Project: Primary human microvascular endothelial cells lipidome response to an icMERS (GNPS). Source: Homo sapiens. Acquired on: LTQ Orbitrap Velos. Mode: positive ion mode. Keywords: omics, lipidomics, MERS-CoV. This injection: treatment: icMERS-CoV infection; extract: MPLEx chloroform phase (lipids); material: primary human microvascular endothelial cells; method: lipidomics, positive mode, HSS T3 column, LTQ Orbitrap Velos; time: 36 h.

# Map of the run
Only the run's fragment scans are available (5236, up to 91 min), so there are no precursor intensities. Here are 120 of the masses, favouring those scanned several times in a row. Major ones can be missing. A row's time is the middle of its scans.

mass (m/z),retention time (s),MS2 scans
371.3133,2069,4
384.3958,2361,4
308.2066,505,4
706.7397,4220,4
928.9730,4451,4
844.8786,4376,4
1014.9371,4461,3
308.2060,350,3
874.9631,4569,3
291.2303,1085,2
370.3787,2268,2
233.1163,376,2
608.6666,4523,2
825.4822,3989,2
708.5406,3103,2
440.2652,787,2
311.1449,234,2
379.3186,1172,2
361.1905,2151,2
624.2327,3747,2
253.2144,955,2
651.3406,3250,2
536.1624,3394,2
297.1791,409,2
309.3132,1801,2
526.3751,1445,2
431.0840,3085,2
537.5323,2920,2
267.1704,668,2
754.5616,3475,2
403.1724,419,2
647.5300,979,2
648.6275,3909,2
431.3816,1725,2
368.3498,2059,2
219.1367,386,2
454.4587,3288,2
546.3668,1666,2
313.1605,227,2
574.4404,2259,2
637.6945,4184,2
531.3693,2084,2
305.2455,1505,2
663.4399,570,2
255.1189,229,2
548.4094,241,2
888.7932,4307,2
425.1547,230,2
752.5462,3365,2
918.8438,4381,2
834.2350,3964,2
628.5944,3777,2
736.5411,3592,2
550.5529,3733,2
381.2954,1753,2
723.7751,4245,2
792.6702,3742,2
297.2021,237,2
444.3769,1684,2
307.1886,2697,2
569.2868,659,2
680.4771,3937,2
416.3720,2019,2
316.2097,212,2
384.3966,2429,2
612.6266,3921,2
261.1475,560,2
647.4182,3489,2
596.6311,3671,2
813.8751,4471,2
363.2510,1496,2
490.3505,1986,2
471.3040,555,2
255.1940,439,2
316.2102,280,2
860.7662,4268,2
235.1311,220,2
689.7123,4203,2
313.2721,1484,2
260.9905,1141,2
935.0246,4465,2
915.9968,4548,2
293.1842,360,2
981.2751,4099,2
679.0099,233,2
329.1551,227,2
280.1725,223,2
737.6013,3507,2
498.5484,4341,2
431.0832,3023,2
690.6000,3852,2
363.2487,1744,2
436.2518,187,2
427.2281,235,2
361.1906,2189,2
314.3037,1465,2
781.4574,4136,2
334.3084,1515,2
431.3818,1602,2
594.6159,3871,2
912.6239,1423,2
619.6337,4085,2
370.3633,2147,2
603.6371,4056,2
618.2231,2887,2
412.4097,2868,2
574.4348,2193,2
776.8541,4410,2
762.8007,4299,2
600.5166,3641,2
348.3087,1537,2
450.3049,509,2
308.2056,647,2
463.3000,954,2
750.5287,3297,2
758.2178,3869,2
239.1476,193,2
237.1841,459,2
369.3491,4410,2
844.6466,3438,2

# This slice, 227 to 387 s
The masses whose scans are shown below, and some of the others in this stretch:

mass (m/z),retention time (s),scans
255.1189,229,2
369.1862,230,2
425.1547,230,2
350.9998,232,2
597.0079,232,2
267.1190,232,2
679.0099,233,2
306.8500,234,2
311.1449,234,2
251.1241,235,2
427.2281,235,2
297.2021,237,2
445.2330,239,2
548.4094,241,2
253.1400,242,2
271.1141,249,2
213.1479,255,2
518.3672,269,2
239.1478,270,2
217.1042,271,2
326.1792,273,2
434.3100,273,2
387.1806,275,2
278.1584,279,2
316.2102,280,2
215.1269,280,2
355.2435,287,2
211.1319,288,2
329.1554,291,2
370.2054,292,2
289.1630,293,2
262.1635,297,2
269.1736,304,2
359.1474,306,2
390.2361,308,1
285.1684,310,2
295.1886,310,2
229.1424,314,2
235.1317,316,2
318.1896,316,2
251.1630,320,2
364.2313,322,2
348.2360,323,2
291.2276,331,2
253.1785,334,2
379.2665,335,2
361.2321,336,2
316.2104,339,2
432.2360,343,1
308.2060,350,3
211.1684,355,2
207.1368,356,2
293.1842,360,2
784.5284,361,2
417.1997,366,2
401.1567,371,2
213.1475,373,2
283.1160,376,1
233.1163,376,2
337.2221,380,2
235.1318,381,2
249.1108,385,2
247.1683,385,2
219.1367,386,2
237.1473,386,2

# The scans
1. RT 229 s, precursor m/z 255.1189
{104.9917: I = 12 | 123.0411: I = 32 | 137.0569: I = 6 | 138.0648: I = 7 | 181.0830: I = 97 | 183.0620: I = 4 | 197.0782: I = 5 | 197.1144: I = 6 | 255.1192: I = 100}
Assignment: Tentative composition C11H20NaO5+.
Fragment ions: 255.1192 C11H20NaO5+ (precursor); 197.1144 C9H18NaO3+ (C2H2O2 lost); 197.0782 C8H14NaO4+ (C3H6O lost); 183.0620 C7H12NaO4+ (C4H8O lost); 181.0830 C8H14NaO3+ (C3H6O2 lost); 137.0569 C6H10NaO2+ (C5H10O3 lost); 123.0411 C5H8NaO2+ (C6H12O3 lost)

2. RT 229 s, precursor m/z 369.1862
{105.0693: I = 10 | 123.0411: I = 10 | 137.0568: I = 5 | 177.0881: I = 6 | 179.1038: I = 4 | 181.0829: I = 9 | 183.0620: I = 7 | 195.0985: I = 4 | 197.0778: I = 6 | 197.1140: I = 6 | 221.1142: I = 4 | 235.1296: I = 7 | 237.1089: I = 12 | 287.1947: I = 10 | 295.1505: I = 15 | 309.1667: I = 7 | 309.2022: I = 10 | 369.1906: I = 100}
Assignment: Neutral losses: C2H4O2 to 309.1667. Low-mass fragments fit 105.0693 C8H9+. Candidate ion formulas, none certain: C17H30NaO7+ 0.19.

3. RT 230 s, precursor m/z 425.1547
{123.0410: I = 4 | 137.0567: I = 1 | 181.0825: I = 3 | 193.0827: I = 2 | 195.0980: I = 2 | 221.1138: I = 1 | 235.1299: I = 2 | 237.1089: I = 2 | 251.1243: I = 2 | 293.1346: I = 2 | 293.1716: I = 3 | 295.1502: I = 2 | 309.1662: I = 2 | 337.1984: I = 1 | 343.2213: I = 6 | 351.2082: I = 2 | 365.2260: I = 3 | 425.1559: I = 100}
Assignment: Tentative composition C22H26NaO7+.
Fragment ions: 425.1559 C22H26NaO7+ (precursor); 293.1346 C14H22NaO5+ (C8H4O2 lost); 251.1243 C12H20NaO4+ (C10H6O3 lost); 237.1089 C11H18NaO4+ (C11H8O3 lost); 235.1299 C12H20NaO3+ (C10H6O4 lost); 221.1138 C11H18NaO3+; 195.0980 C9H16NaO3+; 193.0827 C9H14NaO3+; 181.0825 C8H14NaO3+; 137.0567 C6H10NaO2+; 123.0410 C5H8NaO2+

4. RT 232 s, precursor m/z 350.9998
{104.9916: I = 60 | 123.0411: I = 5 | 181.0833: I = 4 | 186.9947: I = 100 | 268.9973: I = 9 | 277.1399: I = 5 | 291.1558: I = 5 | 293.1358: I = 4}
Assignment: Reads as salt cluster ion (C8H12O8Na5+).

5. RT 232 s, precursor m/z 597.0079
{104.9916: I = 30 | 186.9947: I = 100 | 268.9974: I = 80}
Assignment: Reads as salt cluster ion (C14H21O14Na8+).

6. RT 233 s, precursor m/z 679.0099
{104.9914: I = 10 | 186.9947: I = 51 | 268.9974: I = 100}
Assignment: Reads as inorganic or metal-containing ion. This scan alone may not settle the call.

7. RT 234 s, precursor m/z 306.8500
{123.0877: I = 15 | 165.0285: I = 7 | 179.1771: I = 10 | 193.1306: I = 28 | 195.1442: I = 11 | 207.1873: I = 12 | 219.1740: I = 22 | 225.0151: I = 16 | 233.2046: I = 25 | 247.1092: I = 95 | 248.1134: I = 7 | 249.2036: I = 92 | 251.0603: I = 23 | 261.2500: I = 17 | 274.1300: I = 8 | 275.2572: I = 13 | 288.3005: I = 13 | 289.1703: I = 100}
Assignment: Unassigned.

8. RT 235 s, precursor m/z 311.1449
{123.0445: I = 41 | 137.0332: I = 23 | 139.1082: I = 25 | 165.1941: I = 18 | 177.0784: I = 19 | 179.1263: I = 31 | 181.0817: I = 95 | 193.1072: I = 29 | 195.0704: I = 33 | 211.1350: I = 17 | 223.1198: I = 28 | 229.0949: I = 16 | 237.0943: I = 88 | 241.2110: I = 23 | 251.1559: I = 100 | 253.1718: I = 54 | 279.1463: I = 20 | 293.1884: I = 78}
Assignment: Tentative composition C14H24NaO6+. This scan alone may not settle the call. Some main peaks are unassigned, so the spectrum may be mixed.

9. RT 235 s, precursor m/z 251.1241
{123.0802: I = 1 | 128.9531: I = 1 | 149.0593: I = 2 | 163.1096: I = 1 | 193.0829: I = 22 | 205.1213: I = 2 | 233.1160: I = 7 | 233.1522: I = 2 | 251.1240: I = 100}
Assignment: Ion C12H20NaO4+, likely [M+Na]+ of C12H20O4; structure open.
Fragment ions: 251.1240 C12H20NaO4+ (precursor); 193.0829 C9H14NaO3+ (C3H6O lost); 163.1096 C9H16NaO+ (C3H4O3 lost); 149.0593 C9H9O2+; 123.0802 C8H11O+ (C4H9NaO3 lost)

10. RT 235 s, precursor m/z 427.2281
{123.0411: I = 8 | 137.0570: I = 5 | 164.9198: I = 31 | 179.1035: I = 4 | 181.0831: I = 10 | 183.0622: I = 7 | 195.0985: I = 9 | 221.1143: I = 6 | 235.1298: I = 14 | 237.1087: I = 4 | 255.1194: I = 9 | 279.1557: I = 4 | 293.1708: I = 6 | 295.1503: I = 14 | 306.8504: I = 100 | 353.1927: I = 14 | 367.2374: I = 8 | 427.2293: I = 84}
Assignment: Ion C20H36NaO8+, likely [M+Na]+ of C20H36O8; structure open.

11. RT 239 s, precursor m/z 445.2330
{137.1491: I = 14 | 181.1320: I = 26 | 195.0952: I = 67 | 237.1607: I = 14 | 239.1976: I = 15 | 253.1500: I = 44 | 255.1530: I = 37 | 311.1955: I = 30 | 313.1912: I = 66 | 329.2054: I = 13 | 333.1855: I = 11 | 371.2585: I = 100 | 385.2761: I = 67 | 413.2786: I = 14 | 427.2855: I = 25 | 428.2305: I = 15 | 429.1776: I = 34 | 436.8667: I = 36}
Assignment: Neutral losses: C5H8O4 to 313.1912.

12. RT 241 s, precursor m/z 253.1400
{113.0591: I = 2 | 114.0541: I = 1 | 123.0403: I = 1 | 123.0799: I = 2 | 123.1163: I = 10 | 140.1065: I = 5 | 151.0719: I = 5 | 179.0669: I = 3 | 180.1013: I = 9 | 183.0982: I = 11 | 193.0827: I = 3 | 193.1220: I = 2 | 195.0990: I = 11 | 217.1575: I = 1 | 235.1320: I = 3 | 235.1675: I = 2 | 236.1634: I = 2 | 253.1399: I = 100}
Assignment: Tentative composition C12H22NaO4+. The call may need more than this one scan.
Fragment ions: 253.1399 C12H22NaO4+ (precursor); 195.0990 C9H16NaO3+ (C3H6O lost); 193.1220 C12H17O2+; 193.0827 C9H14NaO3+ (C3H8O lost); 183.0982 C8H16NaO3+ (C4H6O lost); 179.0669 C8H12NaO3+ (C4H10O lost); 151.0719 C7H12NaO2+ (C5H10O2 lost); 123.1163 C9H15+ (C3H7NaO4 lost); 123.0799 C8H11O+; 123.0403 C5H8NaO2+ (C7H14O2 lost); 113.0591 C6H9O2+ (C6H13NaO2 lost)

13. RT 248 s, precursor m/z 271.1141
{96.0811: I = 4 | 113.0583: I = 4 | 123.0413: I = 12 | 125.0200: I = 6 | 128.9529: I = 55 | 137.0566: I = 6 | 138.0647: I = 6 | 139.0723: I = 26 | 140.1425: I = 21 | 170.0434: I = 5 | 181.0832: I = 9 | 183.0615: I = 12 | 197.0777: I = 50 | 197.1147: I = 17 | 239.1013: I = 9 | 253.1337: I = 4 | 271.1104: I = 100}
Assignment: Tentative composition C11H20NaO6+. The call may need more than this one scan.
Fragment ions: 197.1147 C9H18NaO3+ (C2H2O3 lost); 197.0777 C8H14NaO4+ (C3H6O2 lost); 183.0615 C7H12NaO4+ (C4H8O2 lost); 181.0832 C8H14NaO3+ (C3H6O3 lost); 139.0723 C6H12NaO2+ (C5H8O4 lost); 137.0566 C6H10NaO2+ (C5H10O4 lost); 125.0200 C4H6NaO3+ (C7H14O3 lost); 123.0413 C5H8NaO2+ (C6H12O4 lost); 113.0583 C6H9O2+ (C5H11NaO4 lost)

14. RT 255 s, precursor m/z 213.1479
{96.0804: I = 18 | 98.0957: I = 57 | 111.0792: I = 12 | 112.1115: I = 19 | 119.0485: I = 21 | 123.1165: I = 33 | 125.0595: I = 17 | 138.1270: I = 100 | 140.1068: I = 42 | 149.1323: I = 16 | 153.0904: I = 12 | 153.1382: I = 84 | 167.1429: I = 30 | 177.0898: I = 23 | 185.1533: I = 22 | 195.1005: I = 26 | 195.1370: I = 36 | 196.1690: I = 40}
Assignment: Tentative composition C12H21O3+. The call may need more than this one scan.

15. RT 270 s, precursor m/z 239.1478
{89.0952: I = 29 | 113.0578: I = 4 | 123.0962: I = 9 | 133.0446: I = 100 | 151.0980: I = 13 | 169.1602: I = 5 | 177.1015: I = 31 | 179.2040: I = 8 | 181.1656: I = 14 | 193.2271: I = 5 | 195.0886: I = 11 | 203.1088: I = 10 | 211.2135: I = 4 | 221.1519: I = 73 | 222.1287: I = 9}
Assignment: Tentative composition C10H23O6+. This scan alone may not settle the call. Some main peaks are unassigned, so the spectrum may be mixed.

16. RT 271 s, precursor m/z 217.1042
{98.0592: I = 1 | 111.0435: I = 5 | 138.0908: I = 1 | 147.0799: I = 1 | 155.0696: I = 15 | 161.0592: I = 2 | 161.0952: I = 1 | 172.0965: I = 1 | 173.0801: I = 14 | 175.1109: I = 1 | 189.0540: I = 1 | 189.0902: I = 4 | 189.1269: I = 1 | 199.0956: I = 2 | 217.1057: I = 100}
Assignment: Tentative composition C9H14N4NaO+. The call may need more than this one scan.

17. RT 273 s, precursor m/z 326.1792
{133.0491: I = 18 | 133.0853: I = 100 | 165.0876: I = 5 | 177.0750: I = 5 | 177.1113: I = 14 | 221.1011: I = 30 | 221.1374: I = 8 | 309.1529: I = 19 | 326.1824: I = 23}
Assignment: [M+NH4]+ of C13H24O8; a weak lead is 1,3,6,9,12,15,18-heptaoxacycloicosan-2-one, O=C1OCCOCCOCCOCCOCCOCCO1 or something close to it.
Possible structures for C13H24O8 [M+NH4]+ (probability): 0.41 1,3,6,9,12,15,18-heptaoxacycloicosan-2-one, O=C1OCCOCCOCCOCCOCCOCCO1; 0.05 1,4,7,10,13,16-hexaoxacyclooctadecane-2-carboxylic acid, O=C(O)C1COCCOCCOCCOCCOCCO1; 0.54 other
Fragment ions: 326.1824 C13H28NO8+ (precursor); 309.1529 C13H25O8+ (NH3 lost); 221.1374 C10H21O5+ (C3H7NO3 lost); 221.1011 C9H17O6+ (C4H11NO2 lost); 177.1113 C8H17O4+ (C5H11NO4 lost); 177.0750 C7H13O5+ (C6H15NO3 lost); 133.0853 C6H13O3+ (C7H15NO5 lost); 133.0491 C5H9O4+ (C8H19NO4 lost)

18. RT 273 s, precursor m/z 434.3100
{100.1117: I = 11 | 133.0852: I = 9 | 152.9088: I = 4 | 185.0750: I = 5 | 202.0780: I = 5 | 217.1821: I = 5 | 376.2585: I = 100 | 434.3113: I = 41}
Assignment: Tentative composition C23H40N5O3+.
Fragment ions: 434.3113 C23H40N5O3+ (precursor); 376.2585 C21H34N3O3+ (C2H6N2 lost); 100.1117 C6H14N+

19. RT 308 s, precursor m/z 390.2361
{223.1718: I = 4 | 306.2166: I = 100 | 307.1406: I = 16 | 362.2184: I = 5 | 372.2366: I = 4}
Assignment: Candidate ion formulas, none certain: C21H32N3O4+ 0.32.

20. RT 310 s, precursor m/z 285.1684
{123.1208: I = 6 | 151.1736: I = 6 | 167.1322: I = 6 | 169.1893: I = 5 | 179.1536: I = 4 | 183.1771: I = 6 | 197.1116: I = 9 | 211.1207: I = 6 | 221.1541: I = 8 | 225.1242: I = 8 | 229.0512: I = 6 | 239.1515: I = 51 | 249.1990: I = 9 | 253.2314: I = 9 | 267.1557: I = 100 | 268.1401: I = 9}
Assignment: Tentative composition C15H25O5+.

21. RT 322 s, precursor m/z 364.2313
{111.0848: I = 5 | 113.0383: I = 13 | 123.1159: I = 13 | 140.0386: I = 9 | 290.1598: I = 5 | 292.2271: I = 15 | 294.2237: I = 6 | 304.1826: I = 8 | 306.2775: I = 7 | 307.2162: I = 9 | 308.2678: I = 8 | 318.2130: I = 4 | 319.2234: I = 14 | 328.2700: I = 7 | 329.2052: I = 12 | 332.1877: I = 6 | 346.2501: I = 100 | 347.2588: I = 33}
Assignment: Low-mass fragments fit 123.1159 C9H15+, 113.0383 C9H5+.

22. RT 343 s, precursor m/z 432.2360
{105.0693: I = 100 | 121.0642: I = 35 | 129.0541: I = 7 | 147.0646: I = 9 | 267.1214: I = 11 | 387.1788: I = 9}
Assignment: Tentative composition C24H34NO6+.
Fragment ions: 387.1788 C22H27O6+ (C2H7N lost); 267.1214 C14H19O5+ (C10H15NO lost); 147.0646 C6H11O4+; 129.0541 C6H9O3+; 121.0642 C8H9O+; 105.0693 C8H9+

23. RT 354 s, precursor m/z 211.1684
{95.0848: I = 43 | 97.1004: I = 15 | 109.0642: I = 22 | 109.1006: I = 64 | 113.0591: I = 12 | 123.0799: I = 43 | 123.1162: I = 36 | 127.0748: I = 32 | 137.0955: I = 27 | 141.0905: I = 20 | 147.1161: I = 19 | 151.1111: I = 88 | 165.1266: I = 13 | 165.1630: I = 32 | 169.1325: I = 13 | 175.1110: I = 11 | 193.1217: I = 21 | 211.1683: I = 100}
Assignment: Composition C13H23O2+; not identified further.
Fragment ions: 211.1683 C13H23O2+ (precursor); 165.1630 C12H21+ (CH2O2 lost); 165.1266 C11H17O+ (C2H6O lost); 151.1111 C10H15O+ (C3H8O lost); 147.1161 C11H15+; 141.0905 C8H13O2+ (C5H10 lost); 137.0955 C9H13O+ (C4H10O lost); 127.0748 C7H11O2+ (C6H12 lost); 123.1162 C9H15+ (C4H8O2 lost); 123.0799 C8H11O+ (C5H12O lost); 113.0591 C6H9O2+ (C7H14 lost); 109.1006 C8H13+ (C5H10O2 lost); 109.0642 C7H9O+ (C6H14O lost); 97.1004 C7H13+ (C6H10O2 lost); 95.0848 C7H11+ (C6H12O2 lost)

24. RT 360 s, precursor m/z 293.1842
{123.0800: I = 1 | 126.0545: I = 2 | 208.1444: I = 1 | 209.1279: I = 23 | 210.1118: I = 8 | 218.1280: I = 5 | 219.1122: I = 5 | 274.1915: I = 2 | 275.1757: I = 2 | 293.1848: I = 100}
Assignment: Ion C16H25N2O3+, likely [M+H]+ of C16H24N2O3; structure open.
Fragment ions: 293.1848 C16H25N2O3+ (precursor); 275.1757 C16H23N2O2+ (H2O lost); 219.1122 C12H15N2O2+ (C4H10O lost); 218.1280 C14H18O2+•; 210.1118 C11H16NO3+ (C5H9N lost); 209.1279 C11H17N2O2+ (C5H8O lost); 126.0545 C6H8NO2+ (C10H17NO lost); 123.0800 C8H11O+ (C8H14N2O2 lost)

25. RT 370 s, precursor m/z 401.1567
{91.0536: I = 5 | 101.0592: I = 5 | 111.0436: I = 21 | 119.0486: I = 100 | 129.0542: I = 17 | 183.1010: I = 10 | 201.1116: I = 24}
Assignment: Tentative composition C22H25O7+.
Fragment ions: 201.1116 C10H17O4+; 183.1010 C10H15O3+; 129.0542 C6H9O3+; 119.0486 C8H7O+; 111.0436 C6H7O2+; 101.0592 C5H9O2+; 91.0536 C7H7+

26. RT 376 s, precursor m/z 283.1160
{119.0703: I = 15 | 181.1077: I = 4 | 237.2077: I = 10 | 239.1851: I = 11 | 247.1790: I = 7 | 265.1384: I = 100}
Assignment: Tentative composition C14H19O6+. This scan alone may not settle the call. Some main peaks are unassigned, so the spectrum may be mixed.

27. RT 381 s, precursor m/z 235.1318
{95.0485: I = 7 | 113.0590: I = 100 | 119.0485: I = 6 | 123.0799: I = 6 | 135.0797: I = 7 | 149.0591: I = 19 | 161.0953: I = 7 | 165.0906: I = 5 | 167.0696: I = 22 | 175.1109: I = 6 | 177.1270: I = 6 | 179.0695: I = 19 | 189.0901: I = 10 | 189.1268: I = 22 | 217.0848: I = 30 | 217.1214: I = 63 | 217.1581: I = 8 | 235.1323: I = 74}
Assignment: Composition C14H19O3+; not identified further.
Fragment ions: 235.1323 C14H19O3+ (precursor); 217.1214 C14H17O2+ (H2O lost); 189.1268 C13H17O+ (CH2O2 lost); 189.0901 C12H13O2+ (C2H6O lost); 179.0695 C10H11O3+ (C4H8 lost); 177.1270 C12H17O+ (C2H2O2 lost); 175.1109 C12H15O+ (C2H4O2 lost); 167.0696 C9H11O3+ (C5H8 lost); 165.0906 C10H13O2+ (C4H6O lost); 161.0953 C11H13O+ (C3H6O2 lost); 149.0591 C9H9O2+ (C5H10O lost); 135.0797 C9H11O+ (C5H8O2 lost); 123.0799 C8H11O+ (C6H8O2 lost); 119.0485 C8H7O+ (C6H12O2 lost); 113.0590 C6H9O2+ (C8H10O lost); 95.0485 C6H7O+ (C8H12O2 lost)

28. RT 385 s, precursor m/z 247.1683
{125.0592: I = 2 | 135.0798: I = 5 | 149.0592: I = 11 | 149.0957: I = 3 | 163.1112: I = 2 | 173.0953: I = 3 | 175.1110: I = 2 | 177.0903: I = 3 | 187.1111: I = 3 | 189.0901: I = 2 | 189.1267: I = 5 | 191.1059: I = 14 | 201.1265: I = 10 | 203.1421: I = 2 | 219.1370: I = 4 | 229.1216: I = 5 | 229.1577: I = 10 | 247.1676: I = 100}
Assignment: Composition C16H23O2+; not identified further.
Fragment ions: 247.1676 C16H23O2+ (precursor); 229.1577 C16H21O+ (H2O lost); 219.1370 C14H19O2+ (C2H4 lost); 203.1421 C14H19O+ (C2H4O lost); 201.1265 C14H17O+ (C2H6O lost); 191.1059 C12H15O2+ (C4H8 lost); 189.1267 C13H17O+ (C3H6O lost); 189.0901 C12H13O2+ (C4H10 lost); 187.1111 C13H15O+ (C3H8O lost); 177.0903 C11H13O2+ (C5H10 lost); 175.1110 C12H15O+ (C4H8O lost); 173.0953 C12H13O+ (C4H10O lost); 163.1112 C11H15O+ (C5H8O lost); 149.0957 C10H13O+ (C6H10O lost); 149.0592 C9H9O2+ (C7H14 lost); 135.0798 C9H11O+ (C7H12O lost); 125.0592 C7H9O2+ (C9H14 lost)

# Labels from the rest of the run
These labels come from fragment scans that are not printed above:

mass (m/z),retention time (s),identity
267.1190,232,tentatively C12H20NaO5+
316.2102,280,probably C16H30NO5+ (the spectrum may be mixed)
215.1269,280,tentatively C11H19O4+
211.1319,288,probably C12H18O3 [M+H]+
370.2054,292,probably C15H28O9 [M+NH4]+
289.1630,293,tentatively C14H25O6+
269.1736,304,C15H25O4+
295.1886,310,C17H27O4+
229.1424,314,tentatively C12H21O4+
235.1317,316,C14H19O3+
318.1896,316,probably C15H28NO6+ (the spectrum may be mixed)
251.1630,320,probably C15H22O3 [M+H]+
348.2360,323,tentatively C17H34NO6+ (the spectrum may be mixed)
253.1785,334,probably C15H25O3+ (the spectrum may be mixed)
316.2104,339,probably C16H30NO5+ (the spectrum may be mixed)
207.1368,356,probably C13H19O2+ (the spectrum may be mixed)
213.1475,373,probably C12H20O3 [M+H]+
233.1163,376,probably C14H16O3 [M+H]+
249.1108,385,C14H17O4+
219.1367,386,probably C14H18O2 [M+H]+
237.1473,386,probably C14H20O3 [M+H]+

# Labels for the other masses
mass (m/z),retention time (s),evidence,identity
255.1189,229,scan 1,tentatively C11H20NaO5+
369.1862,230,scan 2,unknown
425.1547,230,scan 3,tentatively C22H26NaO7+
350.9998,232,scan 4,probably a salt cluster ion
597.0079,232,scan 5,probably a salt cluster ion
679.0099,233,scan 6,probably an inorganic or metal-containing ion
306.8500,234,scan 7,unknown
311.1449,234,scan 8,tentatively C14H24NaO6+ (the spectrum may be mixed)
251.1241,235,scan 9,probably C12H20O4 [M+Na]+
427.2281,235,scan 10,probably C20H36O8 [M+Na]+
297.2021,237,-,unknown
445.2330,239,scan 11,unknown
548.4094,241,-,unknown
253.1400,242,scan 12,tentatively C12H22NaO4+
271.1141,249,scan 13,tentatively C11H20NaO6+
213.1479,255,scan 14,tentatively C12H21O3+
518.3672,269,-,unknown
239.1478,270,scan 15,tentatively C10H23O6+ (the spectrum may be mixed)
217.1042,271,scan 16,tentatively C9H14N4NaO+
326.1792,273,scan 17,"tentatively 1,3,6,9,12,15,18-heptaoxacycloicosan-2-one or an isomer, C13H24O8 [M+NH4]+, usually a lab contaminant"
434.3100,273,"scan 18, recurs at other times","tentatively C23H40N5O3+ (perhaps background, or a peak's tail)"
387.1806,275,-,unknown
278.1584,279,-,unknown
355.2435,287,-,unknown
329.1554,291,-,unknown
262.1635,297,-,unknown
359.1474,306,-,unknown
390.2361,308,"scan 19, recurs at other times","unknown (perhaps background, or a peak's tail)"
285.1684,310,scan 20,tentatively C15H25O5+
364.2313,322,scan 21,unknown
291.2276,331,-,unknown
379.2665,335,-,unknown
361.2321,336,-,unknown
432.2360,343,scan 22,tentatively C24H34NO6+
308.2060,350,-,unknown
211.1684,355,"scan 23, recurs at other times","C13H23O2+ (perhaps background, or a peak's tail)"
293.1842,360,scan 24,probably C16H24N2O3 [M+H]+
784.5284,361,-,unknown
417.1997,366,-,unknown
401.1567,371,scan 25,tentatively C22H25O7+
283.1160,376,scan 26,tentatively C14H19O6+ (the spectrum may be mixed)
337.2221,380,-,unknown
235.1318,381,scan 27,C14H19O3+
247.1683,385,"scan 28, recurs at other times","C16H23O2+ (perhaps background, or a peak's tail)"